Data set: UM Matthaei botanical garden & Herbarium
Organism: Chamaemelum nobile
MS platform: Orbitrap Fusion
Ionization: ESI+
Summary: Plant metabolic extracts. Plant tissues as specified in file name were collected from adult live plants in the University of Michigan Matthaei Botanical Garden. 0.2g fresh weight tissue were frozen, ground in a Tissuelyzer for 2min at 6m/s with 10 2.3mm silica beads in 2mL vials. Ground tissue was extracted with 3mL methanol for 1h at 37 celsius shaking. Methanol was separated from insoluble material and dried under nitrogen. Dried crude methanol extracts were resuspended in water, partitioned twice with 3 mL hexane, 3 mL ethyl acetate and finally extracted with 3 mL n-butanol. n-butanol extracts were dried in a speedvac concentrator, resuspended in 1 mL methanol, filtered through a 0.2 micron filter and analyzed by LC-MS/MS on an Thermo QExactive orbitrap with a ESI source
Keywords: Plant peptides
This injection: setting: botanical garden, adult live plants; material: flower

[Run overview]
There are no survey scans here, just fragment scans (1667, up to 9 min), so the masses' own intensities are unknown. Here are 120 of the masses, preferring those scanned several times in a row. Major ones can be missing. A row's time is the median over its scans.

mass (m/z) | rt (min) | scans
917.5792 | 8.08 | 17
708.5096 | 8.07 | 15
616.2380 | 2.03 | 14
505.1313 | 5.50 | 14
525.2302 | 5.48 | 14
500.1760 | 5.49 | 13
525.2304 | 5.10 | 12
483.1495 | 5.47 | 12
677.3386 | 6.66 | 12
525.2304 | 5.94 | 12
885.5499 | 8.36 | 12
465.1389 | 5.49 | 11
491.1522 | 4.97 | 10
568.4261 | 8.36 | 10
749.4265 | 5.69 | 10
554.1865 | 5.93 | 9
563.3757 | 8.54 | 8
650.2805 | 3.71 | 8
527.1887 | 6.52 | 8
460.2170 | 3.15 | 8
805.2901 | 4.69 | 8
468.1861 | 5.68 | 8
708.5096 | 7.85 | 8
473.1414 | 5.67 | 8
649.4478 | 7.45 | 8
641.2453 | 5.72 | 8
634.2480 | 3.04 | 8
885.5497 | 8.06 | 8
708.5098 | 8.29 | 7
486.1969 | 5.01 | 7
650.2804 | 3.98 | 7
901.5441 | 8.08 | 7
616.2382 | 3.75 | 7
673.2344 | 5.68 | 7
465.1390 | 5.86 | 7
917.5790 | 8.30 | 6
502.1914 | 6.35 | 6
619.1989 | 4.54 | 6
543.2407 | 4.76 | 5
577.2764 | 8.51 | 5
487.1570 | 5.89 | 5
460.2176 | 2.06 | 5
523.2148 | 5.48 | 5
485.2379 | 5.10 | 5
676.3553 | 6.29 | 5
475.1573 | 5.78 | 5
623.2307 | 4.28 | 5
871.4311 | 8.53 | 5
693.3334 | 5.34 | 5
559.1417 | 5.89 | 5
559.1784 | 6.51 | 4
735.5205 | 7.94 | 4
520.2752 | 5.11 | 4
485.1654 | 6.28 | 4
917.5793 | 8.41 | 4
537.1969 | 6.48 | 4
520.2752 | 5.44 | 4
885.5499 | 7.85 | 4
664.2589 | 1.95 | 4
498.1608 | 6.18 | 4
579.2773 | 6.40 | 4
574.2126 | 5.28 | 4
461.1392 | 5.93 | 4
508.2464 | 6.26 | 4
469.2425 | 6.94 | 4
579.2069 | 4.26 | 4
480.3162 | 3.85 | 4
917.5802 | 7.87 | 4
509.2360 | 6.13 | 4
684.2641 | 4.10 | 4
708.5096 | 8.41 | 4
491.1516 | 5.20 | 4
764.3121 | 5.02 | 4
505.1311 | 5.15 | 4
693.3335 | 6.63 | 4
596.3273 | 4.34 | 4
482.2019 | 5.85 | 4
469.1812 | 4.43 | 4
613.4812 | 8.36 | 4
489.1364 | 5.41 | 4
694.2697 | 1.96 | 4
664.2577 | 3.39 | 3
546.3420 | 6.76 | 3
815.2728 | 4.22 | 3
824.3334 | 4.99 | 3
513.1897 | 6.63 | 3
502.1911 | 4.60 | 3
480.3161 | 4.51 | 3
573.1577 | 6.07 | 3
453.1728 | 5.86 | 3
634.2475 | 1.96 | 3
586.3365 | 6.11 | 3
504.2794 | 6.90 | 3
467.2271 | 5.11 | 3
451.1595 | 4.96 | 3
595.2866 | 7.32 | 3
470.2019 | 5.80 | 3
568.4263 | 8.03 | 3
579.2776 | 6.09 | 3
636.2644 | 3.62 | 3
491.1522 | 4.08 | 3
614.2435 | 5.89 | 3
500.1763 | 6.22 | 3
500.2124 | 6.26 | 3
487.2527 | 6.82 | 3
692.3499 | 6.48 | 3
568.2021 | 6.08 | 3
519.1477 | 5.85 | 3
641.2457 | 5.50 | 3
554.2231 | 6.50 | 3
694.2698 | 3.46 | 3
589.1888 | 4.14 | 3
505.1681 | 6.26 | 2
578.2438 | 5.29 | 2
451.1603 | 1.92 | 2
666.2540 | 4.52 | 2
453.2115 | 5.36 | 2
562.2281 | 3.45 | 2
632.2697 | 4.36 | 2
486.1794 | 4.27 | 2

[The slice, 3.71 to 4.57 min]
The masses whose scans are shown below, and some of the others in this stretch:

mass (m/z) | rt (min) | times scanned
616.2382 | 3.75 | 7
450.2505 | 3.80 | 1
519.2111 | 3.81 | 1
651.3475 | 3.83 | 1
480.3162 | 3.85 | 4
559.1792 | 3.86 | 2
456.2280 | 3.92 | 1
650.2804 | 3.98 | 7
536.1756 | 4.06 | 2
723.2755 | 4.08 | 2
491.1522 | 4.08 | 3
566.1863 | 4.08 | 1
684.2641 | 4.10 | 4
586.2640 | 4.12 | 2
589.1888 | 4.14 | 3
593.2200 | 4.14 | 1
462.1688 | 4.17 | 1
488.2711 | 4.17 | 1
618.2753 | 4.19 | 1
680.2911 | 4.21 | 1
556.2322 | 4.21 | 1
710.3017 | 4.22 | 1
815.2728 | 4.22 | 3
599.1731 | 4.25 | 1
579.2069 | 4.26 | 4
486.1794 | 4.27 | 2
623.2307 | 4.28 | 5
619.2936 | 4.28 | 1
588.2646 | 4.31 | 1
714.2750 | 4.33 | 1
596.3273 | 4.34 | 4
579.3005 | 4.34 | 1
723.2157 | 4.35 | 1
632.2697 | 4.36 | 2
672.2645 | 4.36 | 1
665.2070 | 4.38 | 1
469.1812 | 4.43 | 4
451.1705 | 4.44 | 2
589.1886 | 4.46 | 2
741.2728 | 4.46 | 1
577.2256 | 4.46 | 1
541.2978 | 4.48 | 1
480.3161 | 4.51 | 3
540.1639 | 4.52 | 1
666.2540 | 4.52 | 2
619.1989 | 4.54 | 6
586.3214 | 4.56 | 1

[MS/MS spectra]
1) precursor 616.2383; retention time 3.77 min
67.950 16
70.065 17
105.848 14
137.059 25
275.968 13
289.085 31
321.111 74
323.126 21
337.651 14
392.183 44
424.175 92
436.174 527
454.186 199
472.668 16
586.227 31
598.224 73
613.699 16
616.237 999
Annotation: Best ion formula, uncertain: C31H38NO12+.
Peaks: 137.059 C8H9O2+; 289.085 C19H13O3+; 321.111 C20H17O4+; 424.175 C24H26NO6+; 436.174 C25H26NO6+; 454.186 C25H28NO7+; 586.227 C30H36NO11+; 616.237 precursor

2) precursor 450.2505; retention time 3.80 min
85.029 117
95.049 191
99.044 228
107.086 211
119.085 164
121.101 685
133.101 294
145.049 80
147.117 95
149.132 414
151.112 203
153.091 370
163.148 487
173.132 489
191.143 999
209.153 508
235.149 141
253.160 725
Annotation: Fragments with one fitting formula: 173.132 C13H17+, 163.148 C12H19+, 149.132 C11H17+, 147.117 C11H15+, 133.101 C10H13+, 121.101 C9H13+, 119.085 C9H11+, 107.086 C8H11+, 99.044 C5H7O2+, 95.049 C6H7O+, 85.029 C4H5O2+. Formula candidates: C24H36NO7+, score 0.20. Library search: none.

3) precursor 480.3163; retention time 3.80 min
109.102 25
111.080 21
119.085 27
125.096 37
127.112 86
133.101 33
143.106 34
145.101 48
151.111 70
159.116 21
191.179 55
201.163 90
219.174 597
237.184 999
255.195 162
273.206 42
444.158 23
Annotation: C23H46NO9+; most likely C23H42O9 as [M+NH4]+. No structure assigned.
Peaks: 127.112 C8H15O+; 145.101 C11H13+; 151.111 C10H15O+; 191.179 C14H23+; 201.163 C15H21+; 219.174 C15H23O+; 237.184 C15H25O2+; 255.195 C15H27O3+; 273.206 C15H29O4+

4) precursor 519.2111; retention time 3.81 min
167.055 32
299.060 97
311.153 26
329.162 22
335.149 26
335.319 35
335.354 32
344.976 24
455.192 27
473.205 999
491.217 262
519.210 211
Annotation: Precursor loses CO to 491.217, CH2O2 to 473.205. No confident formula. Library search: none.

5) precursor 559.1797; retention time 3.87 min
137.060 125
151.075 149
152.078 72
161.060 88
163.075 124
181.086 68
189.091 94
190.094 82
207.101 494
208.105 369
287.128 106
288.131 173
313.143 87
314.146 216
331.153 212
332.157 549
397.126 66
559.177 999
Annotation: Best ion formula, uncertain: C26H32NaO12+. A better scan would help confirm this.
Candidates for C26H32O12 [M+Na]+, with the chance of each: CC(C)(O)CCc1c(OC2OC(CO)C(O)C(O)C2O)cc(O)c2c1OC(c1ccc(O)cc1)C(O)C2=O 0.07; CC(C)(O)CCc1c(OC2OC(CO)C(O)C(O)C2O)cc2c(c1O)C(=O)C(O)C(c1ccc(O)cc1)O2 0.03; none of these 0.90
Peaks: 137.060 C8H9O2+; 151.075 C9H11O2+; 161.060 C10H9O2+; 163.075 C10H11O2+; 181.086 C10H13O3+; 189.091 C12H13O2+; 207.101 C12H15O3+; 287.128 C17H19O4+; 313.143 C19H21O4+; 397.126 C20H22NaO7+; 559.177 precursor

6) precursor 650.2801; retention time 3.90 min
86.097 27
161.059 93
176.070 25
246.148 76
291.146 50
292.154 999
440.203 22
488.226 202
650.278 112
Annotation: Precursor loses C6H10O5 to 488.226. Formula candidates: C32H44NO13+, score 0.54. Assuming C32H44NO13+: fragments: 488.226 C26H34NO8+, 292.154 C16H22NO4+, 291.146 C13H23O7+, 246.148 C15H20NO2+, 161.059 C10H9O2+. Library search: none.

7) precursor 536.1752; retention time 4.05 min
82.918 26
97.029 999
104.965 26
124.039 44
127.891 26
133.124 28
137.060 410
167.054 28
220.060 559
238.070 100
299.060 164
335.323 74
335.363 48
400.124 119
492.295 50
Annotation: Composition C25H30NO12+; not identified further. Likely class: Organooxygen compounds.
Peaks: 97.029 C5H5O2+; 124.039 C6H6NO2+; 137.060 C8H9O2+; 220.060 C11H10NO4+; 238.070 C11H12NO5+; 299.060 C9H15O11+; 400.124 C17H22NO10+

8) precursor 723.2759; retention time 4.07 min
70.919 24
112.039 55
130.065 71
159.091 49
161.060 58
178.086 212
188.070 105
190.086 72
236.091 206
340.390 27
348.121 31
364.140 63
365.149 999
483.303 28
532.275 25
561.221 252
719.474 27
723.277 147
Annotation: Precursor loses C6H10O5 to 561.221. Fragments with one fitting formula: 130.065 C9H8N+, 112.039 C5H6NO2+. No confident formula. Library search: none.

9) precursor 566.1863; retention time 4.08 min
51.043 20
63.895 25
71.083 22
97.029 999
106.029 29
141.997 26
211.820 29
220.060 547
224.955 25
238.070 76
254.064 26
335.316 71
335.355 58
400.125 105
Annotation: Best ion formula, uncertain: C26H32NO13+.
Peaks: 97.029 C5H5O2+; 220.060 C11H10NO4+; 238.070 C11H12NO5+; 400.125 C17H22NO10+

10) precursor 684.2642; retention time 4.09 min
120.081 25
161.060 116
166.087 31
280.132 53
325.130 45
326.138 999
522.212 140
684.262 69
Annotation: Precursor loses C6H10O5 to 522.212. Formula candidates: C35H42NO13+, score 0.36. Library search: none.

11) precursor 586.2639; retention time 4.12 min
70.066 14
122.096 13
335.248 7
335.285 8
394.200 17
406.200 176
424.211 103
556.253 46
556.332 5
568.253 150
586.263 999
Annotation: C31H40NO10+ fits the precursor's mass; [M+H]+ of C31H39NO10. Structure not assigned.
Peaks: 70.066 C4H8N+; 122.096 C8H12N+; 394.200 C24H28NO4+; 406.200 C25H28NO4+; 424.211 C25H30NO5+; 556.253 C30H38NO9+; 568.253 C31H38NO9+; 586.263 precursor

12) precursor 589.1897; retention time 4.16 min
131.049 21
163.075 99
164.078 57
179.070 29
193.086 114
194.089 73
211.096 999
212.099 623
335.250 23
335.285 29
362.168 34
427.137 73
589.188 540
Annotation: C27H34NaO13+; most likely C27H34O13 as [M+Na]+. No structure assigned.
Peaks: 163.075 C10H11O2+; 193.086 C11H13O3+; 211.096 C11H15O4+; 427.137 C21H24NaO8+; 589.188 precursor

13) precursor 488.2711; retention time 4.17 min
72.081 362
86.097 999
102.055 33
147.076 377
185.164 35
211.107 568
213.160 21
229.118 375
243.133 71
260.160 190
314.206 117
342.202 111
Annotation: Best ion formula, uncertain: C21H38N5O8+.
Peaks: 72.081 C4H10N+; 86.097 C5H12N+; 147.076 C5H11N2O3+; 211.107 C10H15N2O3+; 229.118 C10H17N2O4+; 260.160 C11H22N3O4+; 314.206 C15H28N3O4+; 342.202 C16H28N3O5+

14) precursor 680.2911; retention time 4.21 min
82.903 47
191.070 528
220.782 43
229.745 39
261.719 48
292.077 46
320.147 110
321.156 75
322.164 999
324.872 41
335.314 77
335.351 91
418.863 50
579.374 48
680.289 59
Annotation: Formula candidates: C33H46NO14+, score 0.33. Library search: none.

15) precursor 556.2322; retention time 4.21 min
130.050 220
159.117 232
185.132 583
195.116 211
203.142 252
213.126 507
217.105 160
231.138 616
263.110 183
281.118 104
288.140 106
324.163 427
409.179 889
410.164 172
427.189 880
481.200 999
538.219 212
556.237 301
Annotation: C25H38N3O9S+; most likely C25H37N3O9S as [M+H]+. No structure assigned.
Peaks: 130.050 C5H8NO3+; 159.117 C12H15+; 185.132 C14H17+; 203.142 C14H19O+; 213.126 C13H15N3+•; 217.105 C14H17S+; 231.138 C15H19O2+; 263.110 C15H19O2S+; 281.118 C18H17O3+; 324.163 C17H26NO3S+; 409.179 C20H29N2O5S+; 410.164 C20H28NO6S+; 427.189 C20H31N2O6S+; 481.200 C23H33N2O7S+; 556.237 precursor

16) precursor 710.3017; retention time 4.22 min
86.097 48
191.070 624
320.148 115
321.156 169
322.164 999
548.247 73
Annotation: Formula candidates: C34H48NO15+, score 0.68. Top candidate: [M+NH4]+ of C34H44O15. Assuming C34H48NO15+: assigned product ions: 322.164 C17H24NO5+, 320.148 C17H22NO5+, 191.070 C11H11O3+. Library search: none.

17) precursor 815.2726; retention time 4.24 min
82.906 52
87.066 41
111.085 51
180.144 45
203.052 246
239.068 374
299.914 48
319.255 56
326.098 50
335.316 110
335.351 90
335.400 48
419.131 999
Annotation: Best ion formula, uncertain: C38H48NaO18+.
Peaks: 203.052 C6H12NaO6+; 239.068 C13H12NaO3+; 419.131 C19H24NaO9+

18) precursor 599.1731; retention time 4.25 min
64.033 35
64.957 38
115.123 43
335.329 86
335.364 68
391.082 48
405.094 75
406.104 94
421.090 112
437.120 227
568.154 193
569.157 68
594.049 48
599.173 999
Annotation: Precursor loses C6H10O5 to 437.120. Fragments with one fitting formula: 115.123 C6H15N2+. No confident formula. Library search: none.

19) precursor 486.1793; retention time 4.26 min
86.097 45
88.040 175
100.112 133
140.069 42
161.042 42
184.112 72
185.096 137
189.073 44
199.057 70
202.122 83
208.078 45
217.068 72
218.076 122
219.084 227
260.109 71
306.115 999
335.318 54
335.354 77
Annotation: Best ion formula, uncertain: C18H32NO14+. A better scan would help confirm this.

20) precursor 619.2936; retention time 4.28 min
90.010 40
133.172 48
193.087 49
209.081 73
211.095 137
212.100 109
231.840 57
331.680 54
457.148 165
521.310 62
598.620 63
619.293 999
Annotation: Composition C27H48NaO14+; not identified further. A better scan would help confirm this.

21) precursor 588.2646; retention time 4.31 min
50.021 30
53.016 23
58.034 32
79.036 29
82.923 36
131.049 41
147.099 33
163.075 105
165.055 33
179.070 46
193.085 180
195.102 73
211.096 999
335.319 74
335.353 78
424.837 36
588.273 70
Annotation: [M+NH4]+ of C27H38O13; a weak lead is COc1cc(C(O)C(CO)Oc2c(OC)cc(CCCO)cc2OC)ccc1OC1OC(CO)C(O)C(O)C1O or something close to it. Likely class: Lignan glycosides.
Peaks: 131.049 C9H7O+; 163.075 C10H11O2+; 179.070 C10H11O3+; 193.085 C11H13O3+; 195.102 C11H15O3+; 211.096 C11H15O4+; 588.273 precursor

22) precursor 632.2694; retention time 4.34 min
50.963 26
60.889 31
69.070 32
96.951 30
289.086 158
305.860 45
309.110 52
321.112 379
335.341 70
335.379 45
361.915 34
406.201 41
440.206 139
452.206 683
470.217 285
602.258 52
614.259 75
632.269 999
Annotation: C32H42NO12+; most likely C32H41NO12 as [M+H]+. No structure assigned.
Peaks: 69.070 C5H9+; 289.086 C19H13O3+; 321.112 C20H17O4+; 406.201 C25H28NO4+; 440.206 C25H30NO6+; 452.206 C26H30NO6+; 470.217 C26H32NO7+; 602.258 C31H40NO11+; 614.259 C32H40NO11+; 632.269 precursor

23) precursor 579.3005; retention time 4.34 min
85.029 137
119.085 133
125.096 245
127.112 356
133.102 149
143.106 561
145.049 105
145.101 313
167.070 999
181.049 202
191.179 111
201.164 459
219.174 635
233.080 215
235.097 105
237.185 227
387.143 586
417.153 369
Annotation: C27H47O13+; most likely C27H46O13 as [M+H]+. No structure assigned.
Peaks: 85.029 C4H5O2+; 119.085 C9H11+; 125.096 C8H13O+; 127.112 C8H15O+; 133.102 C10H13+; 143.106 C8H15O2+; 145.049 C6H9O4+; 145.101 C11H13+; 167.070 C9H11O3+; 181.049 C9H9O4+; 191.179 C14H23+; 201.164 C15H21+; 219.174 C15H23O+; 233.080 C13H13O4+; 235.097 C13H15O4+; 237.185 C15H25O2+

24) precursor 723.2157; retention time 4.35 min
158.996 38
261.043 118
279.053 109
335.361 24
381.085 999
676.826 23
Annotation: Best ion formula, uncertain: C33H39O18+. A better scan would help confirm this.

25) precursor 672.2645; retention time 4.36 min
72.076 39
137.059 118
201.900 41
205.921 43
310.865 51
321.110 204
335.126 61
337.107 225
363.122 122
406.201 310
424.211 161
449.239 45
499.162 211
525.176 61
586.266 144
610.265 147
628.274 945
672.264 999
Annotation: Precursor loses CO2 to 628.274, C3H2O3 to 586.266. No confident formula. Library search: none.

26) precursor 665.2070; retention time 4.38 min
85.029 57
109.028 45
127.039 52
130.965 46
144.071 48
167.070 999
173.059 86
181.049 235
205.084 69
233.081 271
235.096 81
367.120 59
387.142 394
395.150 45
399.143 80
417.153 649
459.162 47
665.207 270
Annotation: C31H37O16+; most likely C31H36O16 as [M+H]+. No structure assigned. Likely class: Lignan glycosides.
Peaks: 85.029 C4H5O2+; 109.028 C6H5O2+; 127.039 C6H7O3+; 167.070 C9H11O3+; 173.059 C11H9O2+; 181.049 C9H9O4+; 233.081 C13H13O4+; 235.096 C13H15O4+; 367.120 C21H19O6+; 387.142 C21H23O7+; 395.150 C23H23O6+; 399.143 C22H23O7+; 417.153 C22H25O8+; 665.207 precursor

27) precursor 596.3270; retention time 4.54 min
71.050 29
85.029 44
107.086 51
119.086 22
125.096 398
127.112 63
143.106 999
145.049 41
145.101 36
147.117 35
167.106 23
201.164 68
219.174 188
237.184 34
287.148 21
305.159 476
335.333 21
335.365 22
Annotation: Elutes with scan 23, and the two masses fit one molecule, C27H46O13, as [M+H]+ there and [M+NH4]+ here. That would make the ion C27H50NO13+.
Peaks: 85.029 C4H5O2+; 107.086 C8H11+; 125.096 C8H13O+; 127.112 C8H15O+; 143.106 C8H15O2+; 145.049 C6H9O4+; 201.164 C15H21+; 219.174 C15H23O+; 305.159 C14H25O7+

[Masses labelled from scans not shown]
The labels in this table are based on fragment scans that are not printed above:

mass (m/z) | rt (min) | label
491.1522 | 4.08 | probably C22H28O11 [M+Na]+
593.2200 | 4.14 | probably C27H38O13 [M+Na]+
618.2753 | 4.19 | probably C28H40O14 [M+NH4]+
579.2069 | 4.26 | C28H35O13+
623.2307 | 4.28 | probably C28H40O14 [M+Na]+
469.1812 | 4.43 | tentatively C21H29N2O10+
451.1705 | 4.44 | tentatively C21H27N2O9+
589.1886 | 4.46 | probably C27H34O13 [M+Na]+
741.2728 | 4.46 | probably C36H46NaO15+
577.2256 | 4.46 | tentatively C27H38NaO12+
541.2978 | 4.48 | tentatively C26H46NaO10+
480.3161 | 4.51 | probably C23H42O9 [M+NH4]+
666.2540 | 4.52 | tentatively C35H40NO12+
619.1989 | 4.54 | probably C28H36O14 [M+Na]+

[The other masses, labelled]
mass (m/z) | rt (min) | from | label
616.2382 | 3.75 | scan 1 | tentatively C31H38NO12+
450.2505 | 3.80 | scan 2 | unassigned
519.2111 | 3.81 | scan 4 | unassigned
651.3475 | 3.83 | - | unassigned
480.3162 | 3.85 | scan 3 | probably C23H42O9 [M+NH4]+
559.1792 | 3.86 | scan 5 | tentatively C26H32NaO12+
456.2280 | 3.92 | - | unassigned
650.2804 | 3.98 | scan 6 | unassigned
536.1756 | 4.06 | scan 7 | C25H30NO12+
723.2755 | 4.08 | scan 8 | unassigned
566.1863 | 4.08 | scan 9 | tentatively C26H32NO13+
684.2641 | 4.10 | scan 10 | unassigned
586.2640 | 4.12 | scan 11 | probably C31H39NO10 [M+H]+
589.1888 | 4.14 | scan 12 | probably C27H34O13 [M+Na]+
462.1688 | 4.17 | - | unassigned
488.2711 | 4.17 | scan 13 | tentatively C21H38N5O8+
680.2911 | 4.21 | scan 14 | unassigned
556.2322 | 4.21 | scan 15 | probably C25H37N3O9S [M+H]+
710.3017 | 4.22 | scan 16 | unassigned
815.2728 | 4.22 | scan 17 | tentatively C38H48NaO18+
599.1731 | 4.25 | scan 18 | unassigned
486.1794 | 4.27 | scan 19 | tentatively C18H32NO14+
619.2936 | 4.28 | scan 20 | probably C27H48NaO14+
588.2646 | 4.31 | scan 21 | tentatively COc1cc(C(O)C(CO)Oc2c(OC)cc(CCCO)cc2OC)ccc1OC1OC(CO)C(O)C(O)C1O or an isomer, C27H38O13 [M+NH4]+
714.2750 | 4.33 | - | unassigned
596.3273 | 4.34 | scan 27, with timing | probably [M+NH4]+ of the molecule that gives 579.3005 (C27H46O13)
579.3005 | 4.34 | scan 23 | probably C27H46O13 [M+H]+
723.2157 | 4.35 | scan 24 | tentatively C33H39O18+
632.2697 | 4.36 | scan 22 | probably C32H41NO12 [M+H]+
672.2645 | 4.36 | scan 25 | unassigned
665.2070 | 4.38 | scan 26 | probably C31H36O16 [M+H]+
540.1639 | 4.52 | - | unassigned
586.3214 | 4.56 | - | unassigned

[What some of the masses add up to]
- At 4.34 min, 2 masses probably come from one molecule, C27H46O13: 579.3005 [M+H]+ and 596.3273 [M+NH4]+.